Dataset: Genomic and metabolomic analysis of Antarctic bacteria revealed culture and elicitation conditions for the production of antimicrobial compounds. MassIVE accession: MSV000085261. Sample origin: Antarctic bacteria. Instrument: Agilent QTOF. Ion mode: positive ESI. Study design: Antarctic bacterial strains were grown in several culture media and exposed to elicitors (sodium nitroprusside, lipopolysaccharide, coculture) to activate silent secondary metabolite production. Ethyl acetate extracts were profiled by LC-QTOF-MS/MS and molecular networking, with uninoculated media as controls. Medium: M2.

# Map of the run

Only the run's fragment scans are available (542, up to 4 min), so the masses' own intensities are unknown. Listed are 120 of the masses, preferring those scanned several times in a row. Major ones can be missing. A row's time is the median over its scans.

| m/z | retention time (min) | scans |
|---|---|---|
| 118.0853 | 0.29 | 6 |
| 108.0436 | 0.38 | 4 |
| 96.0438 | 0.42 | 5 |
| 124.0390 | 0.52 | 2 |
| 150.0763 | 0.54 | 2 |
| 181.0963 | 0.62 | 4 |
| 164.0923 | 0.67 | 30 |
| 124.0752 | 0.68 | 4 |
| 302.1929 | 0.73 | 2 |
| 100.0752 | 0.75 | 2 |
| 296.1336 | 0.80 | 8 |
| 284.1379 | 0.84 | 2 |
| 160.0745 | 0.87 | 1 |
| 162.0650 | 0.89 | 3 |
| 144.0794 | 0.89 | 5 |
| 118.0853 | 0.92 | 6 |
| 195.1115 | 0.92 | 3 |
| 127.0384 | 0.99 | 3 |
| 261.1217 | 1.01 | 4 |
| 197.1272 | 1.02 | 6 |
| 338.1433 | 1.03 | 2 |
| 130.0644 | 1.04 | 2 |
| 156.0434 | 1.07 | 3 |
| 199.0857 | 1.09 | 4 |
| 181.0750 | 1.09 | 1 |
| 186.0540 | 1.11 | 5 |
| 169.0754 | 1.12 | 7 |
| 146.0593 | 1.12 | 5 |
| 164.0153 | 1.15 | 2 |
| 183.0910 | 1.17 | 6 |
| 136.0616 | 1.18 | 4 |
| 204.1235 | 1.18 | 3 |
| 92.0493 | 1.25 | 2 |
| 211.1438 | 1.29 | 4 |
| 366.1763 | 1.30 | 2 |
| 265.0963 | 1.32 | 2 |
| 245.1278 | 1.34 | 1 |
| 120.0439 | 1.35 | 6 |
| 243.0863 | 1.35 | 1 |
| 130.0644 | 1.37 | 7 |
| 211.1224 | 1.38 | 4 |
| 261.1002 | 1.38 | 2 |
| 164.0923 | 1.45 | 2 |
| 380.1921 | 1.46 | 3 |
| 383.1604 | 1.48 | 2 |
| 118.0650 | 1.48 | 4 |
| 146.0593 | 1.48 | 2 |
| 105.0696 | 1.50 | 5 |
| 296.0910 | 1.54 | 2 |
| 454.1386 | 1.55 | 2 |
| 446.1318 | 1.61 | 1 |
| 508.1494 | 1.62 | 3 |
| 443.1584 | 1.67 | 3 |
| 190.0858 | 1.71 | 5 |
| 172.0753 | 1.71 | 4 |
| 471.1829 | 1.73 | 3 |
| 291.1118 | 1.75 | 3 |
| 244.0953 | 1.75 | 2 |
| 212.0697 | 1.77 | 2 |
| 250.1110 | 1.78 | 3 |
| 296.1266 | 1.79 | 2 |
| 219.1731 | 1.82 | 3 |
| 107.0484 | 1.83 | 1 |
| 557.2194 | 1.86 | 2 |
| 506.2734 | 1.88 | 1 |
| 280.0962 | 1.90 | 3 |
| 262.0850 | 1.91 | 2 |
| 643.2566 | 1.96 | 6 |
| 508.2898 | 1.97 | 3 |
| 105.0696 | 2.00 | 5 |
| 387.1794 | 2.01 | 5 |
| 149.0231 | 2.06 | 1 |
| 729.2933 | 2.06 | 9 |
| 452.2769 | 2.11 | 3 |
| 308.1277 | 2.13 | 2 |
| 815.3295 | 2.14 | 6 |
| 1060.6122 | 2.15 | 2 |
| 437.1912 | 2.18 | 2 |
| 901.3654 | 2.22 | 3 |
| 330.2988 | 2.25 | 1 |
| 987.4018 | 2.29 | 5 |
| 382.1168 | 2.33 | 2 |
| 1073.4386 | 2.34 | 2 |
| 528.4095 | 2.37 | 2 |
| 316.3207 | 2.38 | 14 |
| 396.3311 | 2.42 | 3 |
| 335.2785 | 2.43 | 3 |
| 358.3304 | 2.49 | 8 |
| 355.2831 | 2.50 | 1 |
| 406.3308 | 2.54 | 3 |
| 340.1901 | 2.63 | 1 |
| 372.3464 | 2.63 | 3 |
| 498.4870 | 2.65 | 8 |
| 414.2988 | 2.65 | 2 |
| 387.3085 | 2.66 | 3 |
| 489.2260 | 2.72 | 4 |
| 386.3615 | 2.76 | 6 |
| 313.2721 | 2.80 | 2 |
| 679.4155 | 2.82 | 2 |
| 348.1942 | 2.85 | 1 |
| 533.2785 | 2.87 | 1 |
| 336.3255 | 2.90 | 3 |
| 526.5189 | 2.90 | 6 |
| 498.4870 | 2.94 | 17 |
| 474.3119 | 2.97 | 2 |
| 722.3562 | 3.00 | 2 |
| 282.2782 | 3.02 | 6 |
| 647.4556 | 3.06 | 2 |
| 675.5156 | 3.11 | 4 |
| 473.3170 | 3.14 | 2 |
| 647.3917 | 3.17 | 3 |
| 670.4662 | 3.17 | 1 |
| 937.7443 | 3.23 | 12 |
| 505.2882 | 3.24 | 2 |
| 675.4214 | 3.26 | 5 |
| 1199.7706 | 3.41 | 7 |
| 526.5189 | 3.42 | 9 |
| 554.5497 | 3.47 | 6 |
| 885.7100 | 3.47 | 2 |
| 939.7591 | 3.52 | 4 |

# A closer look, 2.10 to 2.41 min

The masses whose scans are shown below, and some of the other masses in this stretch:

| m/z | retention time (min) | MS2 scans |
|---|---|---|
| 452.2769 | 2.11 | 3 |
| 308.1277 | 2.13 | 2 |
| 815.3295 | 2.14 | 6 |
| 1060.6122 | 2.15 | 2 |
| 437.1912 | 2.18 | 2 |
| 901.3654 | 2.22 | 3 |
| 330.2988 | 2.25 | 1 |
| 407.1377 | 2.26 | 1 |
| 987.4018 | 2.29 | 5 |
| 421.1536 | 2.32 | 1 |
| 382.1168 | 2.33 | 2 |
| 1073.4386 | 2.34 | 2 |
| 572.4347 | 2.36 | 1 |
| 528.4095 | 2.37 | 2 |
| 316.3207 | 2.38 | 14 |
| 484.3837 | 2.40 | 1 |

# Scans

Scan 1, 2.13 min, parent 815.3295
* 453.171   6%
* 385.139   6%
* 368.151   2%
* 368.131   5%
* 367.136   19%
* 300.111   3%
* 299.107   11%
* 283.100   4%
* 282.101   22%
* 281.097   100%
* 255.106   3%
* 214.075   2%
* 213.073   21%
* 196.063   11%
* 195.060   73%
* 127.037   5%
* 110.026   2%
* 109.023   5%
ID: [M+Na]+ of C36H56O19, probably CC(O)CC(=O)OC(C)CC(=O)OC(C)CC(=O)OC(C)CC(=O)OC(C)CC(=O)OC(C)CC(=O)OC(C)CC(=O)OC(C)CC(=O)OC(C)CC(=O)O.
Structure candidates for C36H56O19 [M+Na]+, most likely first: CC(O)CC(=O)OC(C)CC(=O)OC(C)CC(=O)OC(C)CC(=O)OC(C)CC(=O)OC(C)CC(=O)OC(C)CC(=O)OC(C)CC(=O)OC(C)CC(=O)O (0.74); not listed (0.26)

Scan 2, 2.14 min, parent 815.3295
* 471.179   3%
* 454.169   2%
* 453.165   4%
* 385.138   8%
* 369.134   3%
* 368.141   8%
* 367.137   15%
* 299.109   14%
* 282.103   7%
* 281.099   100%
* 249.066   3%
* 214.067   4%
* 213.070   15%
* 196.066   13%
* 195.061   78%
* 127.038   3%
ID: [M+Na]+ of C36H56O19, probably CC(O)CC(=O)OC(C)CC(=O)OC(C)CC(=O)OC(C)CC(=O)OC(C)CC(=O)OC(C)CC(=O)OC(C)CC(=O)OC(C)CC(=O)OC(C)CC(=O)O.
Assigned peaks: m/z 195.061 C8H12NaO4+; m/z 213.070 C17H9+
Structure candidates for C36H56O19 [M+Na]+, most likely first: CC(O)CC(=O)OC(C)CC(=O)OC(C)CC(=O)OC(C)CC(=O)OC(C)CC(=O)OC(C)CC(=O)OC(C)CC(=O)OC(C)CC(=O)OC(C)CC(=O)O (0.74); not listed (0.26)

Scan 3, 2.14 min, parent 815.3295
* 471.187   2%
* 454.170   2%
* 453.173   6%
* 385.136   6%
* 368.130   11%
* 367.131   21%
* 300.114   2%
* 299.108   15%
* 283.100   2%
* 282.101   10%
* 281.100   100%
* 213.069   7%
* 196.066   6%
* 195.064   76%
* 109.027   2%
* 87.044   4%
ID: [M+Na]+ of C36H56O19, probably CC(O)CC(=O)OC(C)CC(=O)OC(C)CC(=O)OC(C)CC(=O)OC(C)CC(=O)OC(C)CC(=O)OC(C)CC(=O)OC(C)CC(=O)OC(C)CC(=O)O.
Assigned peaks: m/z 87.044 C4H7O2+; m/z 195.064 C10H11O4+; m/z 213.069 C17H9+; m/z 385.136 C14H25O12+
Structure candidates for C36H56O19 [M+Na]+, most likely first: CC(O)CC(=O)OC(C)CC(=O)OC(C)CC(=O)OC(C)CC(=O)OC(C)CC(=O)OC(C)CC(=O)OC(C)CC(=O)OC(C)CC(=O)OC(C)CC(=O)O (0.74); not listed (0.26)

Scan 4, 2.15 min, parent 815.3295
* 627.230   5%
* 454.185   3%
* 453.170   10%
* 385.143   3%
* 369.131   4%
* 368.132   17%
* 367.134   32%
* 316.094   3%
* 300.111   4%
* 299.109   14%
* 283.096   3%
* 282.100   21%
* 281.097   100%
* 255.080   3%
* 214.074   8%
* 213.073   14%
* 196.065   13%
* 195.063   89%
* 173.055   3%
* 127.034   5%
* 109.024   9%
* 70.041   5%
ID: [M+Na]+ of C36H56O19, probably CC(O)CC(=O)OC(C)CC(=O)OC(C)CC(=O)OC(C)CC(=O)OC(C)CC(=O)OC(C)CC(=O)OC(C)CC(=O)OC(C)CC(=O)OC(C)CC(=O)O.
Assigned peaks: m/z 213.073 C8H14NaO5+
Structure candidates for C36H56O19 [M+Na]+, most likely first: CC(O)CC(=O)OC(C)CC(=O)OC(C)CC(=O)OC(C)CC(=O)OC(C)CC(=O)OC(C)CC(=O)OC(C)CC(=O)OC(C)CC(=O)OC(C)CC(=O)O (0.74); not listed (0.26)

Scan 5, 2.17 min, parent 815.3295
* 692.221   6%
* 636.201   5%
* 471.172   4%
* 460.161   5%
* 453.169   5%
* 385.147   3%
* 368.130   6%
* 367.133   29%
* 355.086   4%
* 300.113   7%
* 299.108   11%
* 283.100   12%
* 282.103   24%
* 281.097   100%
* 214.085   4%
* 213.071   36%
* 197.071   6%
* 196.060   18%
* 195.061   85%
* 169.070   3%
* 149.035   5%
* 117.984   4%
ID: [M+Na]+ of C36H56O19, probably CC(O)CC(=O)OC(C)CC(=O)OC(C)CC(=O)OC(C)CC(=O)OC(C)CC(=O)OC(C)CC(=O)OC(C)CC(=O)OC(C)CC(=O)OC(C)CC(=O)O.
Assigned peaks: m/z 195.061 C8H12NaO4+
Structure candidates for C36H56O19 [M+Na]+, most likely first: CC(O)CC(=O)OC(C)CC(=O)OC(C)CC(=O)OC(C)CC(=O)OC(C)CC(=O)OC(C)CC(=O)OC(C)CC(=O)OC(C)CC(=O)OC(C)CC(=O)O (0.73); not listed (0.27)

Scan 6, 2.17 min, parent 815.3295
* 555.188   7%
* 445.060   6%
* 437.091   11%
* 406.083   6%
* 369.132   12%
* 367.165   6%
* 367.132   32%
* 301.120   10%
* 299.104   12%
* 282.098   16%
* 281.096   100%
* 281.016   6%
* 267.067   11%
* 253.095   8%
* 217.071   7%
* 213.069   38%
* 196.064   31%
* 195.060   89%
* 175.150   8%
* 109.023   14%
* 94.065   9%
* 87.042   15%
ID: Tentatively CC(O)CC(=O)OC(C)CC(=O)OC(C)CC(=O)OC(C)CC(=O)OC(C)CC(=O)OC(C)CC(=O)OC(C)CC(=O)OC(C)CC(=O)OC(C)CC(=O)O (C36H56O19, [M+Na]+).
Assigned peaks: m/z 213.069 C17H9+; m/z 217.071 C9H13O6+
Structure candidates for C36H56O19 [M+Na]+, most likely first: CC(O)CC(=O)OC(C)CC(=O)OC(C)CC(=O)OC(C)CC(=O)OC(C)CC(=O)OC(C)CC(=O)OC(C)CC(=O)OC(C)CC(=O)OC(C)CC(=O)O (0.70); not listed (0.30)

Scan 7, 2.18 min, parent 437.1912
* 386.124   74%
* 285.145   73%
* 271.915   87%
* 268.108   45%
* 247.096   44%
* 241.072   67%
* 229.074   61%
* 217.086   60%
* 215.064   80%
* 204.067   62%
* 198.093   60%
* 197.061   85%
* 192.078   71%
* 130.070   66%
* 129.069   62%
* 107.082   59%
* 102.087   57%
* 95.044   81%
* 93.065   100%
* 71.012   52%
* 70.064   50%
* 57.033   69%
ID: Small ions: 71.012 C3H3O2+, 70.064 C4H8N+, 57.033 C3H5O+.

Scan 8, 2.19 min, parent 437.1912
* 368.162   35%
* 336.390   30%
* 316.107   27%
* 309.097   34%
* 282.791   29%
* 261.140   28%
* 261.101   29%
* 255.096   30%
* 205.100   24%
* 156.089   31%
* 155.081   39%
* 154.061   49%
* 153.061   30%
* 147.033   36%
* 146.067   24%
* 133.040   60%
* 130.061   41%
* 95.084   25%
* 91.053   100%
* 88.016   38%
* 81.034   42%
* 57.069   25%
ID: Best ion formula, uncertain: C24H30NaO6+. This scan alone may not settle the call.
Assigned peaks: m/z 57.069 C4H9+; m/z 81.034 C5H5O+; m/z 205.100 C16H13+
Structure candidates for C24H30O6 [M+Na]+, most likely first: Eplerenone, COC(=O)C1CC2=CC(=O)CCC2(C)C23OC2CC2(C)C(CCC24CCC(=O)O4)C13 (0.24); not listed (0.76)

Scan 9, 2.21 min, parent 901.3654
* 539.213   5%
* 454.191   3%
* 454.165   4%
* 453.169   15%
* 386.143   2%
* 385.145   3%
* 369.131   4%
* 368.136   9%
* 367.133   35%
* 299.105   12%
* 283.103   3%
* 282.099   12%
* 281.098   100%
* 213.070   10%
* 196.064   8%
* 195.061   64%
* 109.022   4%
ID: [M+Na]+ of C40H62O21, probably CC(O)CC(=O)OC(C)CC(=O)OC(C)CC(=O)OC(C)CC(=O)OC(C)CC(=O)OC(C)CC(=O)OC(C)CC(=O)OC(C)CC(=O)OC(C)CC(=O)OC(C)CC(=O)O.
Assigned peaks: m/z 195.061 C8H12NaO4+; m/z 213.070 C17H9+
Structure candidates for C40H62O21 [M+Na]+, most likely first: CC(O)CC(=O)OC(C)CC(=O)OC(C)CC(=O)OC(C)CC(=O)OC(C)CC(=O)OC(C)CC(=O)OC(C)CC(=O)OC(C)CC(=O)OC(C)CC(=O)OC(C)CC(=O)O (0.75); not listed (0.25)

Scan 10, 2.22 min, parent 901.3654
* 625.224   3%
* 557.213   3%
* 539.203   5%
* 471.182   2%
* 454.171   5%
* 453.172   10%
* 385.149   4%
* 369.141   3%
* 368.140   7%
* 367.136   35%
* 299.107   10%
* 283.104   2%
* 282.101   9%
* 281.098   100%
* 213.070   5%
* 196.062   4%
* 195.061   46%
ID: [M+Na]+ of C40H62O21, probably CC(O)CC(=O)OC(C)CC(=O)OC(C)CC(=O)OC(C)CC(=O)OC(C)CC(=O)OC(C)CC(=O)OC(C)CC(=O)OC(C)CC(=O)OC(C)CC(=O)OC(C)CC(=O)O.
Assigned peaks: m/z 195.061 C8H12NaO4+; m/z 213.070 C17H9+; m/z 539.203 C24H36NaO12+
Structure candidates for C40H62O21 [M+Na]+, most likely first: CC(O)CC(=O)OC(C)CC(=O)OC(C)CC(=O)OC(C)CC(=O)OC(C)CC(=O)OC(C)CC(=O)OC(C)CC(=O)OC(C)CC(=O)OC(C)CC(=O)OC(C)CC(=O)O (0.76); not listed (0.24)

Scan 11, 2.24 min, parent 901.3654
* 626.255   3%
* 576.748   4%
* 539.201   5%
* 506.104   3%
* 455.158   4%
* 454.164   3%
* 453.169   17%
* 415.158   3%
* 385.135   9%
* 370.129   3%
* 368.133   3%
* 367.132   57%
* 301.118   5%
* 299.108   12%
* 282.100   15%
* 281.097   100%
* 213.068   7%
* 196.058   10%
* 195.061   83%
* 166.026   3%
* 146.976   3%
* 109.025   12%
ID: [M+Na]+ of C40H62O21, probably CC(O)CC(=O)OC(C)CC(=O)OC(C)CC(=O)OC(C)CC(=O)OC(C)CC(=O)OC(C)CC(=O)OC(C)CC(=O)OC(C)CC(=O)OC(C)CC(=O)OC(C)CC(=O)O.
Assigned peaks: m/z 109.025 C4H6NaO2+; m/z 195.061 C8H12NaO4+; m/z 385.135 C14H25O12+; m/z 539.201 C22H35O15+
Structure candidates for C40H62O21 [M+Na]+, most likely first: CC(O)CC(=O)OC(C)CC(=O)OC(C)CC(=O)OC(C)CC(=O)OC(C)CC(=O)OC(C)CC(=O)OC(C)CC(=O)OC(C)CC(=O)OC(C)CC(=O)OC(C)CC(=O)O (0.74); not listed (0.26)

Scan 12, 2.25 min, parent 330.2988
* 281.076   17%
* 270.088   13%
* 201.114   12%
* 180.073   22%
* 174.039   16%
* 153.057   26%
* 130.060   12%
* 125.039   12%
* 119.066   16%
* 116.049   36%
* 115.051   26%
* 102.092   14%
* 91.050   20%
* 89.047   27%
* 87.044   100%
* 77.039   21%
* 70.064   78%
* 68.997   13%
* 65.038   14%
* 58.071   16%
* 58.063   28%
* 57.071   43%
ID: The ion is C19H40NO3+. This scan alone may not settle the call.

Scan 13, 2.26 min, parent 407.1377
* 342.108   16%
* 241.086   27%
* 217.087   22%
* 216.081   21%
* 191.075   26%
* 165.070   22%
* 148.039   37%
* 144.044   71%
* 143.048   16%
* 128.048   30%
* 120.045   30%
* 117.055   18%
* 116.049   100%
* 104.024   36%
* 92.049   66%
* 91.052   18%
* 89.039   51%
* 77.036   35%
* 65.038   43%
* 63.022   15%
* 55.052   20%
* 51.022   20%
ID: Tentative formulas, best first: C14H23N4O10+, score 0.20. Small ions: 92.049 C6H6N+, 89.039 C7H5+.

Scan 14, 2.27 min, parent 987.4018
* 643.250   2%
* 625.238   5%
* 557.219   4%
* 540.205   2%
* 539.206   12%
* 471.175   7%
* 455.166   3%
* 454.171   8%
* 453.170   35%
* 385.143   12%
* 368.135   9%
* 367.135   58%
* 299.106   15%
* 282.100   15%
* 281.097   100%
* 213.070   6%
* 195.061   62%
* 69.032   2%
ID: Likely formula C44H68O23 ([M+Na]+, ion C44H68NaO23+). Likely class: Carboxylic acids and derivatives.
Assigned peaks: m/z 195.061 C8H12NaO4+; m/z 213.070 C17H9+; m/z 625.238 C26H41O17+
Structure candidates for C44H68O23 [M+Na]+, most likely first: CC(O)CC(=O)OC(C)CC(=O)OC(C)CC(=O)OC(C)CC(=O)OC(C)CC(=O)OC(C)CC(=O)OC(C)CC(=O)OC(C)CC(=O)OC(C)CC(=O)OC(C)CC(=O)OC(C)CC(=O)O (in silico) (0.22); not listed (0.78)

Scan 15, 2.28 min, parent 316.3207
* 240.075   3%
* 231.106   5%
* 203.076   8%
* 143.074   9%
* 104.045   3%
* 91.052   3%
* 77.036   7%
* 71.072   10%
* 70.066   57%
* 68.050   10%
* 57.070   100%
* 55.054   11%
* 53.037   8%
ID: [M+H]+ of C19H41NO2; a weak lead is 2-[2-hydroxyethyl(pentadecyl)amino]ethanol, CCCCCCCCCCCCCCCN(CCO)CCO or something close to it.
Assigned peaks: m/z 53.037 C4H5+; m/z 55.054 C4H7+; m/z 57.070 C4H9+; m/z 68.050 C4H6N+; m/z 70.066 C4H8N+

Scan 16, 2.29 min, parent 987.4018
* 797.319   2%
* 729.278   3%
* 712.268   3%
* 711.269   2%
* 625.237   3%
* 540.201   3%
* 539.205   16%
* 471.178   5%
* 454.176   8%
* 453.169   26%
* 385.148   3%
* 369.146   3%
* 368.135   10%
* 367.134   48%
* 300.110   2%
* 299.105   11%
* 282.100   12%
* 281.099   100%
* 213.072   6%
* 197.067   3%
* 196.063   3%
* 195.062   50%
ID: Likely formula C44H68O23 ([M+Na]+, ion C44H68NaO23+).
Assigned peaks: m/z 195.062 C8H12NaO4+; m/z 213.072 C8H14NaO5+
Structure candidates for C44H68O23 [M+Na]+, most likely first: CC(O)CC(=O)OC(C)CC(=O)OC(C)CC(=O)OC(C)CC(=O)OC(C)CC(=O)OC(C)CC(=O)OC(C)CC(=O)OC(C)CC(=O)OC(C)CC(=O)OC(C)CC(=O)OC(C)CC(=O)O (in silico) (0.22); not listed (0.78)

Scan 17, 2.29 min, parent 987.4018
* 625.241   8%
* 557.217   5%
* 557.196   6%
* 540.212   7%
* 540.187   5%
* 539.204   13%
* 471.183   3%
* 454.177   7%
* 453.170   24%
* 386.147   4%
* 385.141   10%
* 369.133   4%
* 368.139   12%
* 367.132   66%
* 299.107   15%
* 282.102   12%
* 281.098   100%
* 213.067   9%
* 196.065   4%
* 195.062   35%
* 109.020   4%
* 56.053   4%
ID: Likely formula C44H68O23 ([M+Na]+, ion C44H68NaO23+).
Assigned peaks: m/z 195.062 C8H12NaO4+
Structure candidates for C44H68O23 [M+Na]+, most likely first: CC(O)CC(=O)OC(C)CC(=O)OC(C)CC(=O)OC(C)CC(=O)OC(C)CC(=O)OC(C)CC(=O)OC(C)CC(=O)OC(C)CC(=O)OC(C)CC(=O)OC(C)CC(=O)OC(C)CC(=O)O (in silico) (0.22); not listed (0.78)

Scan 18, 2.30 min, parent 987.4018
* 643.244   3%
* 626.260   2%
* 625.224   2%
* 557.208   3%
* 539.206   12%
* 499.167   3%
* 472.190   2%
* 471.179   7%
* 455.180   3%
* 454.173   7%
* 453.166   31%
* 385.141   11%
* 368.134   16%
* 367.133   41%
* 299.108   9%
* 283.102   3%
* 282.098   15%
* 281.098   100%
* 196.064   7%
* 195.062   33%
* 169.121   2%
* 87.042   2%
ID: Likely formula C44H68O23 ([M+Na]+, ion C44H68NaO23+). Likely class: Carboxylic acids and derivatives.
Assigned peaks: m/z 195.062 C8H12NaO4+
Structure candidates for C44H68O23 [M+Na]+, most likely first: CC(O)CC(=O)OC(C)CC(=O)OC(C)CC(=O)OC(C)CC(=O)OC(C)CC(=O)OC(C)CC(=O)OC(C)CC(=O)OC(C)CC(=O)OC(C)CC(=O)OC(C)CC(=O)OC(C)CC(=O)O (in silico) (0.22); not listed (0.78)

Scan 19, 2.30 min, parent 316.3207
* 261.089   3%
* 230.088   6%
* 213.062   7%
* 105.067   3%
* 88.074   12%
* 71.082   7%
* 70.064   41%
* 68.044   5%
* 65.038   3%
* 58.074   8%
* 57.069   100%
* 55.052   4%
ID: The ion is C19H42NO2+.
Assigned peaks: m/z 57.069 C4H9+

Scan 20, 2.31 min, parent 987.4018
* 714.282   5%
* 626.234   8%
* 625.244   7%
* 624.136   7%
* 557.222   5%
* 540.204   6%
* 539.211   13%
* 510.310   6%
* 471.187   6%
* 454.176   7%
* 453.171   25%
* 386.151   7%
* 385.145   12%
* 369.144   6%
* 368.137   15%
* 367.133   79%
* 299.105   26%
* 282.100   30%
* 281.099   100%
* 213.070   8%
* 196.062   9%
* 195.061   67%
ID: Likely formula C44H68O23 ([M+Na]+, ion C44H68NaO23+). Likely class: Carboxylic acids and derivatives.
Assigned peaks: m/z 195.061 C8H12NaO4+; m/z 213.070 C17H9+
Structure candidates for C44H68O23 [M+Na]+, most likely first: CC(O)CC(=O)OC(C)CC(=O)OC(C)CC(=O)OC(C)CC(=O)OC(C)CC(=O)OC(C)CC(=O)OC(C)CC(=O)OC(C)CC(=O)OC(C)CC(=O)OC(C)CC(=O)OC(C)CC(=O)O (in silico) (0.22); not listed (0.78)

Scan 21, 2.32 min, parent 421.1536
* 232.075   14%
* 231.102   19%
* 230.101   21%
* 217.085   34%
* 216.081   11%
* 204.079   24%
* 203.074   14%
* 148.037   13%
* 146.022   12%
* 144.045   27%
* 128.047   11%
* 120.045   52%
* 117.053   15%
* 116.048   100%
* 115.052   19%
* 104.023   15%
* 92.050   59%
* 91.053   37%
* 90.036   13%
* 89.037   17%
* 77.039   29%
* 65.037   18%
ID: Tentative formulas, best first: C19H25N4O5S+, score 0.09. Small ions: 92.050 C6H6N+, 77.039 C6H5+.

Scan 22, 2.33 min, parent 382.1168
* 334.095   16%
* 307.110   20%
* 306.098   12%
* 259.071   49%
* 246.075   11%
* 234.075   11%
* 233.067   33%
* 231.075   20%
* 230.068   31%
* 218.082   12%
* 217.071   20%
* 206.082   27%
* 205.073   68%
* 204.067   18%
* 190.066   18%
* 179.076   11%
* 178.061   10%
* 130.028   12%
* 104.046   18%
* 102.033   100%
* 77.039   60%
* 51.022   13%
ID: Reads as metal adduct ion.

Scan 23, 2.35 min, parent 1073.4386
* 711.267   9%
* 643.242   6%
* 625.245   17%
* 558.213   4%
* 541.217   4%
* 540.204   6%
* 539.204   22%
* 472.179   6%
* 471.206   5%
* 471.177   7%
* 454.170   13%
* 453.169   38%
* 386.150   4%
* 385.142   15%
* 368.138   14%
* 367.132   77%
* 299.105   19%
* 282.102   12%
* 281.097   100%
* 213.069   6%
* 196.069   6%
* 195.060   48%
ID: Likely formula C48H74O25 ([M+Na]+, ion C48H74NaO25+).
Assigned peaks: m/z 195.060 C8H12NaO4+; m/z 213.069 C17H9+
Structure candidates for C48H74O25 [M+Na]+, most likely first: CC(O)CC(=O)OC(C)CC(=O)OC(C)CC(=O)OC(C)CC(=O)OC(C)CC(=O)OC(C)CC(=O)OC(C)CC(=O)OC(C)CC(=O)OC(C)CC(=O)OC(C)CC(=O)OC(C)CC(=O)OC(C)CC(=O)O (in silico) (0.22); not listed (0.78)

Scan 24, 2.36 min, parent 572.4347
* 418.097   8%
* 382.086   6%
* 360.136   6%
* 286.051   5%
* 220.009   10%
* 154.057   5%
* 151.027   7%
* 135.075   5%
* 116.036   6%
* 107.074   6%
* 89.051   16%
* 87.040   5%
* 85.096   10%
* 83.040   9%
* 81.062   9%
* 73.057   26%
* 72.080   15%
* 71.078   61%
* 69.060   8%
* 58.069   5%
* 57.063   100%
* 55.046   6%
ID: The ion is C28H62NO10+. This scan alone may not settle the call. Much of the strong signal is not assigned to this ion.

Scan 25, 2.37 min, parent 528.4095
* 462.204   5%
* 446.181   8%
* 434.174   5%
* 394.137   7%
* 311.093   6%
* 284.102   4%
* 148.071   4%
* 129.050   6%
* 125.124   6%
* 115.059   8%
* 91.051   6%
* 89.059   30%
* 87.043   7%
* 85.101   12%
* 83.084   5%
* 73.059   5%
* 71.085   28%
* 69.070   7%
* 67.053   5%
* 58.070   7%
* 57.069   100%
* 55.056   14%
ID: [M+NH4]+ of C26H54O9; a weak lead is CCCCCCCCCCOCCOCCOCCOCCOCCOCCOCCOCCO or something close to it. Likely class: Organooxygen compounds.
Assigned peaks: m/z 57.069 C4H9+; m/z 67.053 C5H7+; m/z 69.070 C5H9+; m/z 71.085 C5H11+; m/z 83.084 C6H11+; m/z 85.101 C6H13+; m/z 87.043 C4H7O2+; m/z 89.059 C4H9O2+

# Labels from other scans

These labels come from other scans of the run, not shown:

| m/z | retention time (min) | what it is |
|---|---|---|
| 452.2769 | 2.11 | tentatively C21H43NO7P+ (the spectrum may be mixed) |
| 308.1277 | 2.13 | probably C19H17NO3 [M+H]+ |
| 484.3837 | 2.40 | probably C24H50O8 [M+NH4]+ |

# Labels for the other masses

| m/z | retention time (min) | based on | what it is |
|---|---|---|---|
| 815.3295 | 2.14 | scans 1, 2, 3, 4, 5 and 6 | likely CC(O)CC(=O)OC(C)CC(=O)OC(C)CC(=O)OC(C)CC(=O)OC(C)CC(=O)OC(C)CC(=O)OC(C)CC(=O)OC(C)CC(=O)OC(C)CC(=O)O, C36H56O19 [M+Na]+, usually a lab contaminant |
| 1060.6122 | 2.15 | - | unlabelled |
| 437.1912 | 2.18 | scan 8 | tentatively C24H30NaO6+ |
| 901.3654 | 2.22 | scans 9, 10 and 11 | likely CC(O)CC(=O)OC(C)CC(=O)OC(C)CC(=O)OC(C)CC(=O)OC(C)CC(=O)OC(C)CC(=O)OC(C)CC(=O)OC(C)CC(=O)OC(C)CC(=O)OC(C)CC(=O)O, C40H62O21 [M+Na]+ |
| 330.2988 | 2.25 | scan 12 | probably C19H40NO3+ |
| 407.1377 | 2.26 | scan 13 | unlabelled |
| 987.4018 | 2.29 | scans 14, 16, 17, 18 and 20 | probably C44H68O23 [M+Na]+ |
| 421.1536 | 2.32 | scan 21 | unlabelled |
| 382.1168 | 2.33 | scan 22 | probably a metal adduct ion |
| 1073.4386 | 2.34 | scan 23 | probably C48H74O25 [M+Na]+ |
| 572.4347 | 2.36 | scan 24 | probably C28H62NO10+ (the spectrum may be mixed) |
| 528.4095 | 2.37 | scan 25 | tentatively CCCCCCCCCCOCCOCCOCCOCCOCCOCCOCCOCCO or an isomer, C26H54O9 [M+NH4]+, usually a lab contaminant |
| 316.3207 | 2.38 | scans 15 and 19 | tentatively 2-[2-hydroxyethyl(pentadecyl)amino]ethanol or an isomer, C19H41NO2 [M+H]+, usually a lab contaminant |